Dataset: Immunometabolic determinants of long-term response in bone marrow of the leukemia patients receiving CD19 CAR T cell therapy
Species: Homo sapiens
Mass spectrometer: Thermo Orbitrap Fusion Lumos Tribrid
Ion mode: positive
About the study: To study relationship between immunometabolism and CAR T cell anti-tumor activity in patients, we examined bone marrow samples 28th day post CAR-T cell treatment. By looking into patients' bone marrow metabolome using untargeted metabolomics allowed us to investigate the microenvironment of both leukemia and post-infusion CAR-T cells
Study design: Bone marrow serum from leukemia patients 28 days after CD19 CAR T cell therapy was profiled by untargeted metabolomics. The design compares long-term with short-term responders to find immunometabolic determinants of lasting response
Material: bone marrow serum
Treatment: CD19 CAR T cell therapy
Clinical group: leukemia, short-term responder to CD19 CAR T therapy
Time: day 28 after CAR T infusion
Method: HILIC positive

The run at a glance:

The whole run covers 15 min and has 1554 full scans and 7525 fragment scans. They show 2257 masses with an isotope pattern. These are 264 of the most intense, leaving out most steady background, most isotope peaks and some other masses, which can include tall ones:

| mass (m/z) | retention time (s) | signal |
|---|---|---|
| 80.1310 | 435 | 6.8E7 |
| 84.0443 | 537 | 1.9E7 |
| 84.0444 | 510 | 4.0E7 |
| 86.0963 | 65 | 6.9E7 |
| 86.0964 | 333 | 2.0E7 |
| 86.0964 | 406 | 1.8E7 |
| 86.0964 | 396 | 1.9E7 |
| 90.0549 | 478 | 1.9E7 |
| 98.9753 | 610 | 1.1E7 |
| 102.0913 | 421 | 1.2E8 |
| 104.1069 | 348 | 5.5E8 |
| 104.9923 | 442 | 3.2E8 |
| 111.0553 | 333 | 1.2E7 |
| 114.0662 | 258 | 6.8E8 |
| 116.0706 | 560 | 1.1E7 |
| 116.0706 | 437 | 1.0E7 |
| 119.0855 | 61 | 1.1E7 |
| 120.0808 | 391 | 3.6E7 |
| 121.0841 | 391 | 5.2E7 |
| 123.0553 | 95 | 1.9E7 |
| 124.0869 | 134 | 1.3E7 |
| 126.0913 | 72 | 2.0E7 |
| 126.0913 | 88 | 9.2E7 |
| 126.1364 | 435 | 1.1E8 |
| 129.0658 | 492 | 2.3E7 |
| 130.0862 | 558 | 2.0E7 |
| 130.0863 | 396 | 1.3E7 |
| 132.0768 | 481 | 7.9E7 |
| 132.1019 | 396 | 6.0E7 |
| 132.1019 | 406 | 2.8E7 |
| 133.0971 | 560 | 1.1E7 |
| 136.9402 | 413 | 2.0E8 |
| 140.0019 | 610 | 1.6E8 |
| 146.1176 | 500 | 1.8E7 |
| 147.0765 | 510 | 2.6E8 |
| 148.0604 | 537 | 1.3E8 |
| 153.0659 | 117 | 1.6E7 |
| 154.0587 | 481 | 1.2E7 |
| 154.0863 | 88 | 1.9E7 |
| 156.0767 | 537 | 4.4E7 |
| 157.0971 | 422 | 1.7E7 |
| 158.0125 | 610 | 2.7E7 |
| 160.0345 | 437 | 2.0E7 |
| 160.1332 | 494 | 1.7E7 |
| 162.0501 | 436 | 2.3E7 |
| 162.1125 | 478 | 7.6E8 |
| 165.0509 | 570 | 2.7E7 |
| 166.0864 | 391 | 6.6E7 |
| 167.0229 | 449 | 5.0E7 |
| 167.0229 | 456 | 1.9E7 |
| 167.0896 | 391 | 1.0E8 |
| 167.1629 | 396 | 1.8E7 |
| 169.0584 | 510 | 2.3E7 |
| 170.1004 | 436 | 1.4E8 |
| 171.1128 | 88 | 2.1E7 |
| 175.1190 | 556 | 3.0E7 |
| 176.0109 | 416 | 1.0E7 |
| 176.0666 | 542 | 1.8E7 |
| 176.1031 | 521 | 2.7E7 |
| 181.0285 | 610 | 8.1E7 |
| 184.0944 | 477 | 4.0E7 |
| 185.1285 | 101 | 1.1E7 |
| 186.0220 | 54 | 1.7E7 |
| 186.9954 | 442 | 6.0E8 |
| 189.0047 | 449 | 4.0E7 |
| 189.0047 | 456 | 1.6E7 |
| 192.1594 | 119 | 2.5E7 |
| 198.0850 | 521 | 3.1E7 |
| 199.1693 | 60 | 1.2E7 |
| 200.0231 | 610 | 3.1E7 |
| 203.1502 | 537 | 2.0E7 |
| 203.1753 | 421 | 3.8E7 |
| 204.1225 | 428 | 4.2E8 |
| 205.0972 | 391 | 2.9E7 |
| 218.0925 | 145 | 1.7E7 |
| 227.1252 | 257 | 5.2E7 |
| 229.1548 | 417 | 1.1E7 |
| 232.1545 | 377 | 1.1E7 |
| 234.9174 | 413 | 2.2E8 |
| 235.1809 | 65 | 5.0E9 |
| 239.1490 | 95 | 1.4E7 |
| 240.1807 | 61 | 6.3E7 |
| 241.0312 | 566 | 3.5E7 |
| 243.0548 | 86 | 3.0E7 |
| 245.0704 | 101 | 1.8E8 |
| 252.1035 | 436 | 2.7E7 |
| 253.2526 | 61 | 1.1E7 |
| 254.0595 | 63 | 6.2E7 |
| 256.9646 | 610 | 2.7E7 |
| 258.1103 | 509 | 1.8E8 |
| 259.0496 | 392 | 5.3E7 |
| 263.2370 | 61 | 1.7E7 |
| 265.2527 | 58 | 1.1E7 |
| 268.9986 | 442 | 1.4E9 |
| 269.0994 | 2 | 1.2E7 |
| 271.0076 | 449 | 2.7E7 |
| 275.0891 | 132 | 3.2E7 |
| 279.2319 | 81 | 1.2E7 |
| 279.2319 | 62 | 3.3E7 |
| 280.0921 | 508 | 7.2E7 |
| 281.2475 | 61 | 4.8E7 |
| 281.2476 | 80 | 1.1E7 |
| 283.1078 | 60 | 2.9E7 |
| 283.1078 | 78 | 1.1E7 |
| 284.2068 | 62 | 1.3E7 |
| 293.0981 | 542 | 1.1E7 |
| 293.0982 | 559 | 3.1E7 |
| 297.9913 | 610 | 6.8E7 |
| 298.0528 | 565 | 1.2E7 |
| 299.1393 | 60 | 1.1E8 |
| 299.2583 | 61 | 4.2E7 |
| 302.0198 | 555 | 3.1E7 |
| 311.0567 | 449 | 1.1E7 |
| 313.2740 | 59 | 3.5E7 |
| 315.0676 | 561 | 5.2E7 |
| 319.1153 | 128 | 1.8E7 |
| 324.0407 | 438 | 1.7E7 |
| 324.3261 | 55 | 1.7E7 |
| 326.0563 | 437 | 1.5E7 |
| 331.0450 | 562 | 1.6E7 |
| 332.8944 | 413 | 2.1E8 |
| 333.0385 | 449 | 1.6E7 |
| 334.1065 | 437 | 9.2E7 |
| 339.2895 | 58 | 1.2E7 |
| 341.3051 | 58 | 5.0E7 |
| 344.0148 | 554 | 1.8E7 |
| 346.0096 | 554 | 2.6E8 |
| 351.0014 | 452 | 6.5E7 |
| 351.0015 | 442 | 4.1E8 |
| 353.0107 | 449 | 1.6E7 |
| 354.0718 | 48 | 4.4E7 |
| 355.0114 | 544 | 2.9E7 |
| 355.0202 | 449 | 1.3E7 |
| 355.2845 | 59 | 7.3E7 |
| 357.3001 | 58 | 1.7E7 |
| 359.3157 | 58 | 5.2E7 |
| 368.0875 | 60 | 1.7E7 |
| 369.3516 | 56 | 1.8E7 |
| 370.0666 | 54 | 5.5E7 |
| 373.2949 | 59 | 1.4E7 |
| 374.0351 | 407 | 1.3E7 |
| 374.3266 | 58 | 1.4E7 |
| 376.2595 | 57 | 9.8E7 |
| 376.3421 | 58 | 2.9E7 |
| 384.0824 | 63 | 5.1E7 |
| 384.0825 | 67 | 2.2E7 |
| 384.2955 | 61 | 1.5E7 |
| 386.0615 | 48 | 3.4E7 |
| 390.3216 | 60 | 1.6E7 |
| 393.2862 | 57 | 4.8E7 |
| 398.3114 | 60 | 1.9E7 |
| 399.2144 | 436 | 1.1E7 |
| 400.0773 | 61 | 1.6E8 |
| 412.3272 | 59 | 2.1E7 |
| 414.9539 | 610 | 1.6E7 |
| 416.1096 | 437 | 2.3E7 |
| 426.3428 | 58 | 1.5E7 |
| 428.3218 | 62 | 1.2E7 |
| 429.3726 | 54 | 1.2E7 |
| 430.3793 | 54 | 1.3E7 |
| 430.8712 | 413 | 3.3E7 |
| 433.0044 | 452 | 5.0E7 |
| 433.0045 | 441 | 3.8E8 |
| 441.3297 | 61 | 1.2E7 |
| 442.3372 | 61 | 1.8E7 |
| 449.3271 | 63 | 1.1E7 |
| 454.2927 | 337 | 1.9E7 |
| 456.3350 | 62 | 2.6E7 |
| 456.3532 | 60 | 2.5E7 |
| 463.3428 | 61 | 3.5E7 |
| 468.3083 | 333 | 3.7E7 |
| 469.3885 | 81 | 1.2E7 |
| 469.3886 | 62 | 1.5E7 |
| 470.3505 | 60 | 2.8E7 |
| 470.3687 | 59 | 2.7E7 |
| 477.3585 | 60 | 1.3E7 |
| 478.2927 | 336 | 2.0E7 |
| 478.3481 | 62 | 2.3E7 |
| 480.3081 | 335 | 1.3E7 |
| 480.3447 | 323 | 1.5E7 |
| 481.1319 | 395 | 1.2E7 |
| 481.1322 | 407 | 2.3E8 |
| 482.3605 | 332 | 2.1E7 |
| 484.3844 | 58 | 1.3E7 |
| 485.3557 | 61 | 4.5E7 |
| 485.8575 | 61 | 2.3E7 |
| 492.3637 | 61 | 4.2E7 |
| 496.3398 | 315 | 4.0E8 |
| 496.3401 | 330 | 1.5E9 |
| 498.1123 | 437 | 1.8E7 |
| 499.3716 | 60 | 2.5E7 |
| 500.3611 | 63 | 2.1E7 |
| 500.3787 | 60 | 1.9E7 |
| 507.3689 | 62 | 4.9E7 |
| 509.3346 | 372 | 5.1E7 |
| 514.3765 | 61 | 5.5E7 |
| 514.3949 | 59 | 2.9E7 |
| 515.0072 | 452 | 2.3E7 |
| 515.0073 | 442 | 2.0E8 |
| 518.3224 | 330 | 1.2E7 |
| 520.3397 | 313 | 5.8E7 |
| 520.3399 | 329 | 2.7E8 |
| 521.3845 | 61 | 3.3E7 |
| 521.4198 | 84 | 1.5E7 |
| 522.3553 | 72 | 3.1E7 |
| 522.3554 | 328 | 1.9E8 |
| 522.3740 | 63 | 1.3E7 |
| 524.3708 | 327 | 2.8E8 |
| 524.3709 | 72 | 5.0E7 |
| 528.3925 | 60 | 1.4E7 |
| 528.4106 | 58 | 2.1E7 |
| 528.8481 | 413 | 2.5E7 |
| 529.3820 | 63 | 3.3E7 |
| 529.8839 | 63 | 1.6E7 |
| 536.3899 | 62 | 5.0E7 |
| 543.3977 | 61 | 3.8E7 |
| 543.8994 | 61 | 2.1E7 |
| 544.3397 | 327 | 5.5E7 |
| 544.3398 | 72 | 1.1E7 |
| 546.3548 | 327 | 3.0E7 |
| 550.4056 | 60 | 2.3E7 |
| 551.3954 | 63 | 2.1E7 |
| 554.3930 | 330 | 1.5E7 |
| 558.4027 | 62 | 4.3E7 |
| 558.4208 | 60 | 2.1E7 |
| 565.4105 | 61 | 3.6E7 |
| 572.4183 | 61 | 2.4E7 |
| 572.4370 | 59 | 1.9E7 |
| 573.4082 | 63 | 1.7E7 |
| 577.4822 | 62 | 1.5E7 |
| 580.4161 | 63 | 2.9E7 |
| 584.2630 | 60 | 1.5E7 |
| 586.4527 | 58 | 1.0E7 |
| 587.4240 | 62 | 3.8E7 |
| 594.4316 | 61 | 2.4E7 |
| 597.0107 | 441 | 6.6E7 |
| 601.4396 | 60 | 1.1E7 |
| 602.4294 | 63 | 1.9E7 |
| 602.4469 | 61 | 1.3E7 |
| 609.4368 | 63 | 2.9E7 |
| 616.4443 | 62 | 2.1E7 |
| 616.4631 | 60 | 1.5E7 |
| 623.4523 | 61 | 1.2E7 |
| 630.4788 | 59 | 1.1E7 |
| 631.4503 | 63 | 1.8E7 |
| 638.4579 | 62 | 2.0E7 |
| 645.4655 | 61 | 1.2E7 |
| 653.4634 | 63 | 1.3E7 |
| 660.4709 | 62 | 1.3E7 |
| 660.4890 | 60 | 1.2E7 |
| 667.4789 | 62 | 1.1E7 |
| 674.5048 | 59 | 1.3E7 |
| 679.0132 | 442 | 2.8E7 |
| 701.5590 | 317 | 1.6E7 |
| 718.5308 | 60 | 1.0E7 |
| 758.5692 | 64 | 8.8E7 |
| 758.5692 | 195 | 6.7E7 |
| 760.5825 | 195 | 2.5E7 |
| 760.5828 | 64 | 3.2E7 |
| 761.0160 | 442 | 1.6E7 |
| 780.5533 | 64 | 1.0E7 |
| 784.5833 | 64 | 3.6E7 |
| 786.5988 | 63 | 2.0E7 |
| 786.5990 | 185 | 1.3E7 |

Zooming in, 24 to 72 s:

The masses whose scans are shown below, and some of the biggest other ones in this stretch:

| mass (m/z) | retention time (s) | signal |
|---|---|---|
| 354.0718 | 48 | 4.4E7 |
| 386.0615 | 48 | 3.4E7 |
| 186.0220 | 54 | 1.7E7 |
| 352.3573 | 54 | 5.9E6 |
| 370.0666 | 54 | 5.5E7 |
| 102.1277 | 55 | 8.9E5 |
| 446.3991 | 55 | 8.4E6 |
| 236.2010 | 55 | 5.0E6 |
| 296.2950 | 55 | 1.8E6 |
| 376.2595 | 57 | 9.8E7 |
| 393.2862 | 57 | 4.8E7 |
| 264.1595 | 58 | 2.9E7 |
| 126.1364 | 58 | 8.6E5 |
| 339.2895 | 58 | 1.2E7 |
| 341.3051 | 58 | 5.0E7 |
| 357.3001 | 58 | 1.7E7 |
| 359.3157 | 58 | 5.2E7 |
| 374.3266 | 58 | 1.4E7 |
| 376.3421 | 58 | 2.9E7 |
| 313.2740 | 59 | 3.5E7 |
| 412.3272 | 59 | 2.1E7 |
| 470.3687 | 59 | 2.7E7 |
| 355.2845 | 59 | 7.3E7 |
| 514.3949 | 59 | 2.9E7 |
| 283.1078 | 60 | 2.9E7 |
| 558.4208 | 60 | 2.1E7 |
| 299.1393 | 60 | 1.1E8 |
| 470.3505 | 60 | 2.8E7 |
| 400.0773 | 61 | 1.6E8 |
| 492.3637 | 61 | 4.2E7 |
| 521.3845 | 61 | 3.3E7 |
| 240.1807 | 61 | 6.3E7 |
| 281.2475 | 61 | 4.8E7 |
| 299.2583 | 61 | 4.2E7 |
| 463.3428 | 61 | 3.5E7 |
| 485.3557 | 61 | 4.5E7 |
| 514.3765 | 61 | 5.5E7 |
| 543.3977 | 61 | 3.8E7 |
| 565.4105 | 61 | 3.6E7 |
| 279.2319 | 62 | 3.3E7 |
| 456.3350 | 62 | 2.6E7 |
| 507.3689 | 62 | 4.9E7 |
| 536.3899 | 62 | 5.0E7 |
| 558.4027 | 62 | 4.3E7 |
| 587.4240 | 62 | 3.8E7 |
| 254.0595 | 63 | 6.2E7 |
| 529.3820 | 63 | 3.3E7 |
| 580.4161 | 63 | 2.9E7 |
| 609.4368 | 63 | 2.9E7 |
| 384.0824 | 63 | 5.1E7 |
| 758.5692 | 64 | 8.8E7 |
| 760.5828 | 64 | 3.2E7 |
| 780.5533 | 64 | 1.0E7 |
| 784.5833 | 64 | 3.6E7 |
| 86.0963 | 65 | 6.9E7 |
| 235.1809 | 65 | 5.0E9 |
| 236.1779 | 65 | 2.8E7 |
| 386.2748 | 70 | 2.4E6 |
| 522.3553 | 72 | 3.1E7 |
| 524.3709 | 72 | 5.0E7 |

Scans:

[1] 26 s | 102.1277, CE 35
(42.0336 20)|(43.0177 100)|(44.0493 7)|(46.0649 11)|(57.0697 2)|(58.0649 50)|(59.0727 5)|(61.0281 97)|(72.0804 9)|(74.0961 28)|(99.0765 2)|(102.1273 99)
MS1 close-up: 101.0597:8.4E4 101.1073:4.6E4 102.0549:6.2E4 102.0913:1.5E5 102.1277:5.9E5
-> Ion formula C6H16N+; adduct and structure open.

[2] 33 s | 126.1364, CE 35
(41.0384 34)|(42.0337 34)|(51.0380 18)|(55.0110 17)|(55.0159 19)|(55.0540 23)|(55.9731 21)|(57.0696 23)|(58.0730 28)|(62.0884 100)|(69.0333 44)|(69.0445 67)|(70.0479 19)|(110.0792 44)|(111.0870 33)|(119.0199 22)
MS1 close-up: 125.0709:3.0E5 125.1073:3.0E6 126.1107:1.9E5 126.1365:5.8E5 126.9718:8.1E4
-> Losses from the precursor: C5H8 to 58.0730.

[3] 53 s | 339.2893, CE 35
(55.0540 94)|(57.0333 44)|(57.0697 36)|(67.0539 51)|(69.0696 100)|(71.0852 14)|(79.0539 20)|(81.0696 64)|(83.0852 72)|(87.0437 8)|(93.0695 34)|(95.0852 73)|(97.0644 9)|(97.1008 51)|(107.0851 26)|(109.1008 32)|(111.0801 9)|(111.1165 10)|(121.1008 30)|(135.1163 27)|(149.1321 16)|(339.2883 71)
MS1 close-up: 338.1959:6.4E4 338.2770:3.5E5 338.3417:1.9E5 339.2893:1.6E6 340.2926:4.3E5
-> Ion C21H39O3+, likely [M+H-H2O]+ of C21H40O4; structure open.
Fragment ions:
  339.2883 C21H39O3+ (precursor)
  149.1321 C11H17+
  135.1163 C10H15+
  121.1008 C9H13+
  111.1165 C8H15+
  111.0801 C7H11O+
  109.1008 C8H13+
  107.0851 C8H11+
  97.1008 C7H13+
  97.0644 C6H9O+
  95.0852 C7H11+
  93.0695 C7H9+
  87.0437 C4H7O2+
  83.0852 C6H11+
  81.0696 C6H9+
  79.0539 C6H7+
  71.0852 C5H11+
  69.0696 C5H9+
  67.0539 C5H7+
  57.0697 C4H9+
  57.0333 C3H5O+
  55.0540 C4H7+

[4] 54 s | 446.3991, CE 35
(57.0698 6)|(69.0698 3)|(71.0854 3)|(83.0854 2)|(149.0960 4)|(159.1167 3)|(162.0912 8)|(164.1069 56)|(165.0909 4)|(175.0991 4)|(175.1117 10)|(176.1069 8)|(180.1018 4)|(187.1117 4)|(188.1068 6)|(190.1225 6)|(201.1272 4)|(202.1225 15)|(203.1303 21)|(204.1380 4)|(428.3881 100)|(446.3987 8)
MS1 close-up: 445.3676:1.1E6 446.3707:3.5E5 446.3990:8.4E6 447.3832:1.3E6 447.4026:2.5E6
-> Ion formula C29H52NO2+; adduct and structure open.
Fragment ions:
  446.3987 C29H52NO2+ (precursor)
  428.3881 C29H50NO+ loss of H2O
  203.1303 C13H17NO+•
  202.1225 C13H16NO+
  190.1225 C12H16NO+
  188.1068 C12H14NO+
  176.1069 C11H14NO+
  175.1117 C12H15O+
  164.1069 C10H14NO+
  162.0912 C10H12NO+
  57.0698 C4H9+
Structure candidates for C29H51NO2 [M+H]+, most likely first:
  Cc1c(C)c2c(c(C)c1NO)CCC(C)(CCCC(C)CCCC(C)CCCC(C)C)O2: 18%
  none of these: 82%

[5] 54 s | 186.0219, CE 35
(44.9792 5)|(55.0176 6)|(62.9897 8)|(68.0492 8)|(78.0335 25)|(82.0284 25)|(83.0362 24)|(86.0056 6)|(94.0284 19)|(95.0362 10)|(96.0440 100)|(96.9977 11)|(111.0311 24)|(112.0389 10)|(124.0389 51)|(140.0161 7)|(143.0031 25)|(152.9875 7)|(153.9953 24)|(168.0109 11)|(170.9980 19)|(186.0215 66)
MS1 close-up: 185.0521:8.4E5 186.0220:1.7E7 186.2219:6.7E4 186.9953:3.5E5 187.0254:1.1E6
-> Ion formula C7H8NO3S+; adduct and structure open.
Fragment ions:
  186.0215 C7H8NO3S+ (precursor)
  170.9980 C6H5NO3S+•
  168.0109 C7H6NO2S+ loss of H2O
  153.9953 C6H4NO2S+ loss of CH4O
  143.0031 C5H5NO2S+•
  140.0161 C6H6NOS+ loss of CH2O2
  124.0389 C6H6NO2+ loss of CH2OS
  112.0389 C5H6NO2+ loss of C2H2OS
  111.0311 C5H5NO2+•
  96.9977 C4H3NS+•
  96.0440 C5H6NO+ loss of C2H2O2S
  94.0284 C5H4NO+ loss of C2H4O2S
  86.0056 C3H4NS+
  82.0284 C4H4NO+
  78.0335 C5H4N+
  68.0492 C4H6N+
  62.9897 CH3OS+
  55.0176 C3H3O+
  44.9792 CHS+

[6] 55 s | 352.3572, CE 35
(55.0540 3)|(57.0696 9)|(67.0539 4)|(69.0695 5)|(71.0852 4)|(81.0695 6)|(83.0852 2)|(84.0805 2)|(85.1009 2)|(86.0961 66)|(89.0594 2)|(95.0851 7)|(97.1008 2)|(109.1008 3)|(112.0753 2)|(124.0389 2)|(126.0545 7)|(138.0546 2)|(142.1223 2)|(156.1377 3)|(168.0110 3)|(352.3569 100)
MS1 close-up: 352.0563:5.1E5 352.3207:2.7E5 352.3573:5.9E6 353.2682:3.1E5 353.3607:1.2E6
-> Ion C23H46NO+, likely [M+H]+ of C23H45NO; structure open.
Fragment ions:
  352.3569 C23H46NO+ (precursor)
  156.1377 C9H18NO+
  109.1008 C8H13+
  95.0851 C7H11+
  86.0961 C5H12N+
  81.0695 C6H9+
  71.0852 C5H11+
  69.0695 C5H9+
  67.0539 C5H7+
  57.0696 C4H9+
Structure candidates for C23H45NO [M+H]+, most likely first:
  1-piperidin-1-yloctadecan-1-one, CCCCCCCCCCCCCCCCCC(=O)N1CCCCC1 (in silico): 13%
  none of these: 87%

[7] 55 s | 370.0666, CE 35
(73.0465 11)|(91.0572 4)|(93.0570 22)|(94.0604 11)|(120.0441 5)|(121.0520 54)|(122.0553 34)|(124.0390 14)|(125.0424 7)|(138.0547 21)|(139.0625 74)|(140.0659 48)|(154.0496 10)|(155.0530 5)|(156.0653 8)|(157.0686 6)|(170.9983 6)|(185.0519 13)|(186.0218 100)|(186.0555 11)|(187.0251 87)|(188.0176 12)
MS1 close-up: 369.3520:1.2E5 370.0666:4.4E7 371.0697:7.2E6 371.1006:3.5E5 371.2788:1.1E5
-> Ion C15H14F2N3O4S+, likely [M+H]+ of C15H13F2N3O4S; structure open.
Fragment ions:
  186.0555 C8H9FNO3+
  185.0519 C8H7F2N2O+
  124.0390 C6H6NO2+
  120.0441 C7H6NO+
  93.0570 C6H7N+•
Structure candidates for C15H13F2N3O4S [M+H]+, most likely first:
  COc1c(CS(=O)c2nc3ccc(OC(F)F)cc3[nH]2)[nH]ccc1=O: 60%
  COc1ccnc(CS(=O)c2nc3ccc(OC(F)F)cc3[nH]2)c1O (in silico): 4%
  none of these: 36%

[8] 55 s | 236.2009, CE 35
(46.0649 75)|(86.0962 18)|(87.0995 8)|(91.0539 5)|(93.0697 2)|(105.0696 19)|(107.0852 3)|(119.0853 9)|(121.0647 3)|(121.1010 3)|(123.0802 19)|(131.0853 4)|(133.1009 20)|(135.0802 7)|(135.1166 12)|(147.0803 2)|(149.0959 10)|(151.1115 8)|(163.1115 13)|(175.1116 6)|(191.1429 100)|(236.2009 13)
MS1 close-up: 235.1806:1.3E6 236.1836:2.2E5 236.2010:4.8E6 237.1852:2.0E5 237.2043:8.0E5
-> Ion C15H26NO+, likely [M+H]+ of C15H25NO; structure open.
Fragment ions:
  236.2009 C15H26NO+ (precursor)
  191.1429 C13H19O+ loss of C2H7N
  163.1115 C11H15O+ loss of C4H11N
  151.1115 C10H15O+ loss of C5H11N
  149.0959 C10H13O+ loss of C5H13N
  135.1166 C10H15+
  135.0802 C9H11O+
  133.1009 C10H13+
  123.0802 C8H11O+
  119.0853 C9H11+
  105.0696 C8H9+
  91.0539 C7H7+
  86.0962 C5H12N+
  46.0649 C2H8N+

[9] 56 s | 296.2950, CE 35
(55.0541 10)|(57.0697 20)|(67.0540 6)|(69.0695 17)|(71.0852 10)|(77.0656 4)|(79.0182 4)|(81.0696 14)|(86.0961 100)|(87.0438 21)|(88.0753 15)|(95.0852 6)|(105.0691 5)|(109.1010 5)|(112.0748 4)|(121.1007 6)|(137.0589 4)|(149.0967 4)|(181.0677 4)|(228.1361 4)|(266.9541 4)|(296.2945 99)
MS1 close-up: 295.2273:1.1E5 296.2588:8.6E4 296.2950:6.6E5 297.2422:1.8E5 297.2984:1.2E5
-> Ion C19H38NO+, likely [M+H]+ of C19H37NO; structure open.
Fragment ions:
  296.2945 C19H38NO+ (precursor)
  121.1007 C9H13+
  112.0748 C6H10NO+
  109.1010 C8H13+
  105.0691 C8H9+
  95.0852 C7H11+
  88.0753 C4H10NO+
  86.0961 C5H12N+
  81.0696 C6H9+
  71.0852 C5H11+
  69.0695 C5H9+
  67.0540 C5H7+
  57.0697 C4H9+
  55.0541 C4H7+

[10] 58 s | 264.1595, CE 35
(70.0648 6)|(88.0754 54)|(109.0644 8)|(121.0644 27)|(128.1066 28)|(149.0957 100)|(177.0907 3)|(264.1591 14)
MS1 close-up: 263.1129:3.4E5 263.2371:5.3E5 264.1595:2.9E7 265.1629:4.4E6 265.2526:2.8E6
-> Ion formula C15H22NO3+; adduct and structure open.
Fragment ions:
  264.1591 C15H22NO3+ (precursor)
  149.0957 C10H13O+
  128.1066 C7H14NO+
  121.0644 C8H9O+
  109.0644 C7H9O+
  88.0754 C4H10NO+
  70.0648 C4H8N+

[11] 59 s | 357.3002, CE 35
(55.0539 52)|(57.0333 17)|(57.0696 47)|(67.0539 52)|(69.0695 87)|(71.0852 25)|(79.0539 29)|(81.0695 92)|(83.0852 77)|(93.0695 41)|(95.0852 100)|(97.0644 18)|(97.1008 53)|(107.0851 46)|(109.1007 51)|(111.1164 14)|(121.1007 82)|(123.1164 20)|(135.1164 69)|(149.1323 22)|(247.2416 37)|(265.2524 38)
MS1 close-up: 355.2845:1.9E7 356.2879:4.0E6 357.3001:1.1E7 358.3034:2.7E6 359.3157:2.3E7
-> Comes out with scan 3, and the two masses fit one molecule, C21H40O4, as [M+H-H2O]+ there and [M+H]+ here. Lipid MG 18:1 (C21H40O4, [M+H]+); chains and positions are not fixed.
Fragment ions:
  265.2524 C18H33O+ loss of C3H8O3
  247.2416 C18H31+
  149.1323 C11H17+
  135.1164 C10H15+
  123.1164 C9H15+
  121.1007 C9H13+
  111.1164 C8H15+
  109.1007 C8H13+
  107.0851 C8H11+
  97.1008 C7H13+
  97.0644 C6H9O+
  95.0852 C7H11+
  93.0695 C7H9+
  83.0852 C6H11+
  81.0695 C6H9+
  79.0539 C6H7+
  71.0852 C5H11+
  69.0695 C5H9+
  67.0539 C5H7+
  57.0696 C4H9+
  57.0333 C3H5O+
  55.0539 C4H7+

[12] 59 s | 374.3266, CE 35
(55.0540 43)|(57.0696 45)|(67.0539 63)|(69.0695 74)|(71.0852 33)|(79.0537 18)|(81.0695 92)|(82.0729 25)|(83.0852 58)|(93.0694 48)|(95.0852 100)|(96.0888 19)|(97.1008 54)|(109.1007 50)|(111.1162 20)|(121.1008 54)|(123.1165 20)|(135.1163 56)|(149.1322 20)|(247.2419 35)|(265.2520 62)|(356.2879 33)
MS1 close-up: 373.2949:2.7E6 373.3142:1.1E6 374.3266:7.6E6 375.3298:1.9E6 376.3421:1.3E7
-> Appears at about the same time as scan 11, and together they fit one molecule, C21H40O4, as [M+H]+ there and [M+NH4]+ here. C21H40O4, [M+NH4]+: MG 18:1 or an isomer (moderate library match).
Fragment ions:
  265.2520 C18H33O+
  247.2419 C18H31+
  149.1322 C11H17+
  135.1163 C10H15+
  123.1165 C9H15+
  121.1008 C9H13+
  111.1162 C8H15+
  109.1007 C8H13+
  97.1008 C7H13+
  95.0852 C7H11+
  93.0694 C7H9+
  83.0852 C6H11+
  81.0695 C6H9+
  79.0537 C6H7+
  71.0852 C5H11+

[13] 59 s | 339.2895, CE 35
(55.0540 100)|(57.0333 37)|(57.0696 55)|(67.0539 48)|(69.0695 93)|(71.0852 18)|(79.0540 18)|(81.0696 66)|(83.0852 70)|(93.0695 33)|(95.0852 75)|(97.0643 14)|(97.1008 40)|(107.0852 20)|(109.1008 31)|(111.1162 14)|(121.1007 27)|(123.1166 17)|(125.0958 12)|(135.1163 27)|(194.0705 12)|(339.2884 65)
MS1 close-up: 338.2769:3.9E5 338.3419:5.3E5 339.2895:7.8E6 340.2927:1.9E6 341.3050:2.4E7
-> Comes out with scan 11, and together they fit one molecule, C21H40O4, as [M+H]+ there and [M+H-H2O]+ here. So this ion is probably C21H39O3+.
Fragment ions:
  339.2884 C21H39O3+ (precursor)
  135.1163 C10H15+
  125.0958 C8H13O+
  123.1166 C9H15+
  121.1007 C9H13+
  111.1162 C8H15+
  109.1008 C8H13+
  107.0852 C8H11+
  97.1008 C7H13+
  97.0643 C6H9O+
  95.0852 C7H11+
  93.0695 C7H9+
  83.0852 C6H11+
  81.0696 C6H9+
  79.0540 C6H7+
  71.0852 C5H11+
  69.0695 C5H9+
  67.0539 C5H7+
  57.0696 C4H9+
  57.0333 C3H5O+
  55.0540 C4H7+

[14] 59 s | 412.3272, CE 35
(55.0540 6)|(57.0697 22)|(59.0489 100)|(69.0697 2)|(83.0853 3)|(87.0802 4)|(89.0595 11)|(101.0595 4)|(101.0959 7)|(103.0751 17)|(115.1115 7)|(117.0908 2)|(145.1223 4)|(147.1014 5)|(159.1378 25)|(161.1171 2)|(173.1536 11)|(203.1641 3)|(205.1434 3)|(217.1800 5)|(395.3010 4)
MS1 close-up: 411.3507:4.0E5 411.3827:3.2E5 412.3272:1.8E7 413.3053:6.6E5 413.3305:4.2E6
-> Ion C20H46NO7+, likely [M+NH4]+ of C20H42O7; structure open. Class: Organooxygen compounds.
Fragment ions:
  217.1800 C12H25O3+
  173.1536 C10H21O2+
  159.1378 C9H19O2+
  147.1014 C7H15O3+
  115.1115 C7H15O+
  103.0751 C5H11O2+
  101.0959 C6H13O+
  89.0595 C4H9O2+
  87.0802 C5H11O+
  59.0489 C3H7O+
  57.0697 C4H9+
  55.0540 C4H7+

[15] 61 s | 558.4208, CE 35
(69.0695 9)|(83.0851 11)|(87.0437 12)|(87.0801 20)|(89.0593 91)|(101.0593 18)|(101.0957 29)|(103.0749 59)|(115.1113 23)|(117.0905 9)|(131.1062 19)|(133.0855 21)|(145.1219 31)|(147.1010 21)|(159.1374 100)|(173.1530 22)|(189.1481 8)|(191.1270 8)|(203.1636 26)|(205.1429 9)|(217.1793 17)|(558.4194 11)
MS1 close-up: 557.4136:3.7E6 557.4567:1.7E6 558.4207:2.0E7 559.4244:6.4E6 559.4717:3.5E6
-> Ion C27H60NO10+, likely [M+NH4]+ of C27H56O10; structure open.
Fragment ions:
  558.4194 C27H60NO10+ (precursor)
  217.1793 C12H25O3+
  205.1429 C10H21O4+
  203.1636 C11H23O3+
  191.1270 C9H19O4+
  189.1481 C10H21O3+
  173.1530 C10H21O2+
  159.1374 C9H19O2+
  147.1010 C7H15O3+
  145.1219 C8H17O2+
  133.0855 C6H13O3+
  131.1062 C7H15O2+
  117.0905 C6H13O2+
  115.1113 C7H15O+
  103.0749 C5H11O2+
  101.0957 C6H13O+
  101.0593 C5H9O2+
  89.0593 C4H9O2+
  87.0801 C5H11O+
  87.0437 C4H7O2+
  83.0851 C6H11+
  69.0695 C5H9+
Structure candidates for C27H56O10 [M+NH4]+, most likely first:
  CCCCCOCCOCCOCCOCCOCCOCCOCCOCCOCCOCCCC: 11%
  none of these: 89%

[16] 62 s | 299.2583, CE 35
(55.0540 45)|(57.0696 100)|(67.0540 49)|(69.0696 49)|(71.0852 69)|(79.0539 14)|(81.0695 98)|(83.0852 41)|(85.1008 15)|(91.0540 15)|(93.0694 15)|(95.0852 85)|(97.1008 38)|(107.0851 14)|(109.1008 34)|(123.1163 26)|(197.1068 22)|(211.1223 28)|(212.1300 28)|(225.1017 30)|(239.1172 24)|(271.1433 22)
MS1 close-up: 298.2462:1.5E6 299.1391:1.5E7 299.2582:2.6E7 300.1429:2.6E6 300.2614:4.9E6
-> Formula only (level 4): ion C18H35O3+; adduct uncertain.
Fragment ions:
  123.1163 C9H15+
  109.1008 C8H13+
  107.0851 C8H11+
  97.1008 C7H13+
  95.0852 C7H11+
  93.0694 C7H9+
  91.0540 C7H7+
  85.1008 C6H13+
  83.0852 C6H11+
  81.0695 C6H9+
  79.0539 C6H7+
  71.0852 C5H11+
  69.0696 C5H9+
  67.0540 C5H7+
  57.0696 C4H9+
  55.0540 C4H7+

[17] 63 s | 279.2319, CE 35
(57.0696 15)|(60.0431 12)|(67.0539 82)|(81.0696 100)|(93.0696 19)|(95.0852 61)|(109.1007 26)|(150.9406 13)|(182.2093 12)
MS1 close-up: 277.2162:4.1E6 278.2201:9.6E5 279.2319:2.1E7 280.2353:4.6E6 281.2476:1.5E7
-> Ion formula C18H31O2+; adduct and structure open.
Fragment ions:
  109.1007 C8H13+
  95.0852 C7H11+
  93.0696 C7H9+
  81.0696 C6H9+
  67.0539 C5H7+
  57.0696 C4H9+

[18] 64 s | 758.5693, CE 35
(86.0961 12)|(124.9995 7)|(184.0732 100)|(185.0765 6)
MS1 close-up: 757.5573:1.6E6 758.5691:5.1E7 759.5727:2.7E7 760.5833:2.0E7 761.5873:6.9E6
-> [M+H]+ of PC 34:2, C42H80NO8P (rule-based lipid annotation). Sum composition; the individual chains are not resolved.
Fragment ions:
  184.0732 C5H15NO4P+
  124.9995 C2H6O4P+
  86.0961 C5H12N+

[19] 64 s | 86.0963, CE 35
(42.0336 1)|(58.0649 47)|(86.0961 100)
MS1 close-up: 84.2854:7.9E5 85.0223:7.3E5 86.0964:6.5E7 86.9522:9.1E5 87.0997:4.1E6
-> Appears at about the same time as scan 18, which has this ion among its fragments, so it may be a piece broken off in the ion source. Going by this scan only: Ion formula C5H12N+; adduct and structure open. May be an in-source fragment.
Fragment ions:
  86.0961 C5H12N+ (precursor)
  58.0649 C3H8N+ loss of C2H4

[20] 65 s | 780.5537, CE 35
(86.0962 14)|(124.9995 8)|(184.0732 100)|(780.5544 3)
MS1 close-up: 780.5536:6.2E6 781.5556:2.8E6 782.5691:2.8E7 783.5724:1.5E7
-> Comes out with scan 18, and the two masses fit one molecule, C42H80NO8P, as [M+H]+ there and [M+Na]+ here. That would make the ion C42H80NNaO8P+.
Fragment ions:
  780.5544 C42H80NNaO8P+ (precursor)
  86.0962 C5H12N+

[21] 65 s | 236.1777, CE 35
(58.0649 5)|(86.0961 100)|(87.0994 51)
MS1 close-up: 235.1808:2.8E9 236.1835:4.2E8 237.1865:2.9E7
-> Fragments with one fitting formula: 86.0961 C5H12N+, 58.0649 C3H8N+. Possible markers: 86.0961 (leucine or isoleucine immonium). The spectrum may be mixed.

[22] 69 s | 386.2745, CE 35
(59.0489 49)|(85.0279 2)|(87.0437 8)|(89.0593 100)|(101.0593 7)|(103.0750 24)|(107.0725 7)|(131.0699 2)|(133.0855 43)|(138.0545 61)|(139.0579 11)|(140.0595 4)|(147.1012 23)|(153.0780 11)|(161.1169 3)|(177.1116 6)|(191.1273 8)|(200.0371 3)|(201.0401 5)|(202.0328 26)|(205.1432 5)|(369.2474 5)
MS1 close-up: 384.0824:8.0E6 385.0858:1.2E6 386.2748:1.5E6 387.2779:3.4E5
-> Ion formula C17H40NO8+; adduct and structure open. Class: Organooxygen compounds. A better scan would help confirm this.
Fragment ions:
  369.2474 C17H37O8+ loss of NH3
  205.1432 C10H21O4+
  191.1273 C9H19O4+
  177.1116 C8H17O4+
  153.0780 C8H11NO2+•
  147.1012 C7H15O3+
  133.0855 C6H13O3+
  103.0750 C5H11O2+
  101.0593 C5H9O2+
  89.0593 C4H9O2+
  87.0437 C4H7O2+
  59.0489 C3H7O+

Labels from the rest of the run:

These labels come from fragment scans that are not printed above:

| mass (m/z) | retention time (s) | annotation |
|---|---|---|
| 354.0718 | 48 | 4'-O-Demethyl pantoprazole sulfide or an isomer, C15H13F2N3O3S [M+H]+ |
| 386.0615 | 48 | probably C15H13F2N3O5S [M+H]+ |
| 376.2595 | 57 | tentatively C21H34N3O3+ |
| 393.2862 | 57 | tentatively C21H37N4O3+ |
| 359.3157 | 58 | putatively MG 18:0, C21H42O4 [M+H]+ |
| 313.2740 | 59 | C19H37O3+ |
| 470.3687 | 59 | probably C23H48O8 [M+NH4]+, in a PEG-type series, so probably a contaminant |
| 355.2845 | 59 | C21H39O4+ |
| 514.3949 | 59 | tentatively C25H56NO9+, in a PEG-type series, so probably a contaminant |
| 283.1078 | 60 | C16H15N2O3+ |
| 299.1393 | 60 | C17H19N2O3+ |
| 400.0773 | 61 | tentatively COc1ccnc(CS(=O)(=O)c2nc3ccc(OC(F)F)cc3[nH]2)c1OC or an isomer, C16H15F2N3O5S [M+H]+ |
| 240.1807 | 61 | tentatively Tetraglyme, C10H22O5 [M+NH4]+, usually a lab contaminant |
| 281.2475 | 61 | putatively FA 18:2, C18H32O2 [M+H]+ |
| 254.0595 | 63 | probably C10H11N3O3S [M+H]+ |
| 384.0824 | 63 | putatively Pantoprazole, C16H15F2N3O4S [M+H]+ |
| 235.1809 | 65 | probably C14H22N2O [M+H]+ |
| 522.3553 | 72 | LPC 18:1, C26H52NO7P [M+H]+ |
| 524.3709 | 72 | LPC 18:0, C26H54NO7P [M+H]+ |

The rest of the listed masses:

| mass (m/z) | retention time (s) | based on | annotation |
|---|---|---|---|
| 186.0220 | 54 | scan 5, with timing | C7H8NO3S+, probably an in-source fragment of the molecule that gives 370.0666 (C15H13F2N3O4S) |
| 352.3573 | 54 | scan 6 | probably C23H45NO [M+H]+ |
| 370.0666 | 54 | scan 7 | probably C15H13F2N3O4S [M+H]+ |
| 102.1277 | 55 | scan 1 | probably C6H16N+ |
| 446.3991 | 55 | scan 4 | C29H52NO2+ |
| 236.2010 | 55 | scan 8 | probably C15H25NO [M+H]+ |
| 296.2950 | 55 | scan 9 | probably C19H37NO [M+H]+ |
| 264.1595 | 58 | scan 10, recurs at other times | C15H22NO3+ (perhaps background, or a peak's tail) |
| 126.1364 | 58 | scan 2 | unknown |
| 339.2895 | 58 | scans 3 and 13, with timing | probably [M+H-H2O]+ of the molecule that gives 357.3001 (MG 18:1) |
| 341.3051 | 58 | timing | probably [M+H-H2O]+ of the molecule that gives 359.3157 (putatively MG 18:0) |
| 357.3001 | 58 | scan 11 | MG 18:1, C21H40O4 [M+H]+ |
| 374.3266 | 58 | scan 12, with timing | probably [M+NH4]+ of the molecule that gives 357.3001 (MG 18:1) |
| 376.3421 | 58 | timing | probably [M+NH4]+ of the molecule that gives 359.3157 (putatively MG 18:0) |
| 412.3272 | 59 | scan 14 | probably C20H42O7 [M+NH4]+ |
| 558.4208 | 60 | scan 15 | probably C27H56O10 [M+NH4]+, in a PEG-type series, so probably a contaminant |
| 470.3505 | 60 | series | likely an ethoxylated polymer, one of a series with steps of C2H4O |
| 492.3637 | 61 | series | likely an ethoxylated polymer, one of a series with steps of C2H4O |
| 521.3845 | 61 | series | likely an ethoxylated polymer, one of a series with steps of C2H4O |
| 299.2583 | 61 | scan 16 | C18H35O3+ |
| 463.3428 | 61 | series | likely an ethoxylated polymer, one of a series with steps of C2H4O |
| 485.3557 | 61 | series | likely an ethoxylated polymer, one of a series with steps of C2H4O |
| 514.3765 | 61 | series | likely an ethoxylated polymer, one of a series with steps of C2H4O |
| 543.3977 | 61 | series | likely an ethoxylated polymer, one of a series with steps of C2H4O |
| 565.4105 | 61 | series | likely an ethoxylated polymer, one of a series with steps of C2H4O |
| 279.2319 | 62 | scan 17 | C18H31O2+ |
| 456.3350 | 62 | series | likely an ethoxylated polymer, one of a series with steps of C2H4O |
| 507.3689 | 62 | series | likely an ethoxylated polymer, one of a series with steps of C2H4O |
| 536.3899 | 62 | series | likely an ethoxylated polymer, one of a series with steps of C2H4O |
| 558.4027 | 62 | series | likely an ethoxylated polymer, one of a series with steps of C2H4O |
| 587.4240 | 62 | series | likely an ethoxylated polymer, one of a series with steps of C2H4O |
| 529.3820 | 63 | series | likely an ethoxylated polymer, one of a series with steps of C2H4O |
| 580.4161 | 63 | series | likely an ethoxylated polymer, one of a series with steps of C2H4O |
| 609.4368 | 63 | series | likely an ethoxylated polymer, one of a series with steps of C2H4O |
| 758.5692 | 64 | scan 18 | PC 34:2, C42H80NO8P [M+H]+ |
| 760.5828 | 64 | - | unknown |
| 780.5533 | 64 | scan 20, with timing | probably [M+Na]+ of the molecule that gives 758.5692 (PC 34:2) |
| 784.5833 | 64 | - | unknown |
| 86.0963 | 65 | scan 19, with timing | C5H12N+, probably an in-source fragment of the molecule that gives 758.5692 (PC 34:2) |
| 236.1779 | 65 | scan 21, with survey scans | probably an isotope peak of 235.1809 |
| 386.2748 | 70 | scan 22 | probably C17H40NO8+ |

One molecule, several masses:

- At 54 s, 2 masses probably come from one molecule, C15H13F2N3O4S: 370.0666 [M+H]+ and 186.0220 fragment.
- At 58 s, 3 masses probably come from one molecule, MG 18:1 (C21H40O4): 357.3001 [M+H]+, 374.3266 [M+NH4]+ and 339.2895 [M+H-H2O]+.
- At 58 s, 3 masses probably come from one molecule, putatively MG 18:0 (C21H42O4): 359.3157 [M+H]+, 376.3421 [M+NH4]+ and 341.3051 [M+H-H2O]+.
- At 64 s, 3 masses probably come from one molecule, PC 34:2 (C42H80NO8P): 758.5692 [M+H]+, 780.5533 [M+Na]+ and 86.0963 fragment.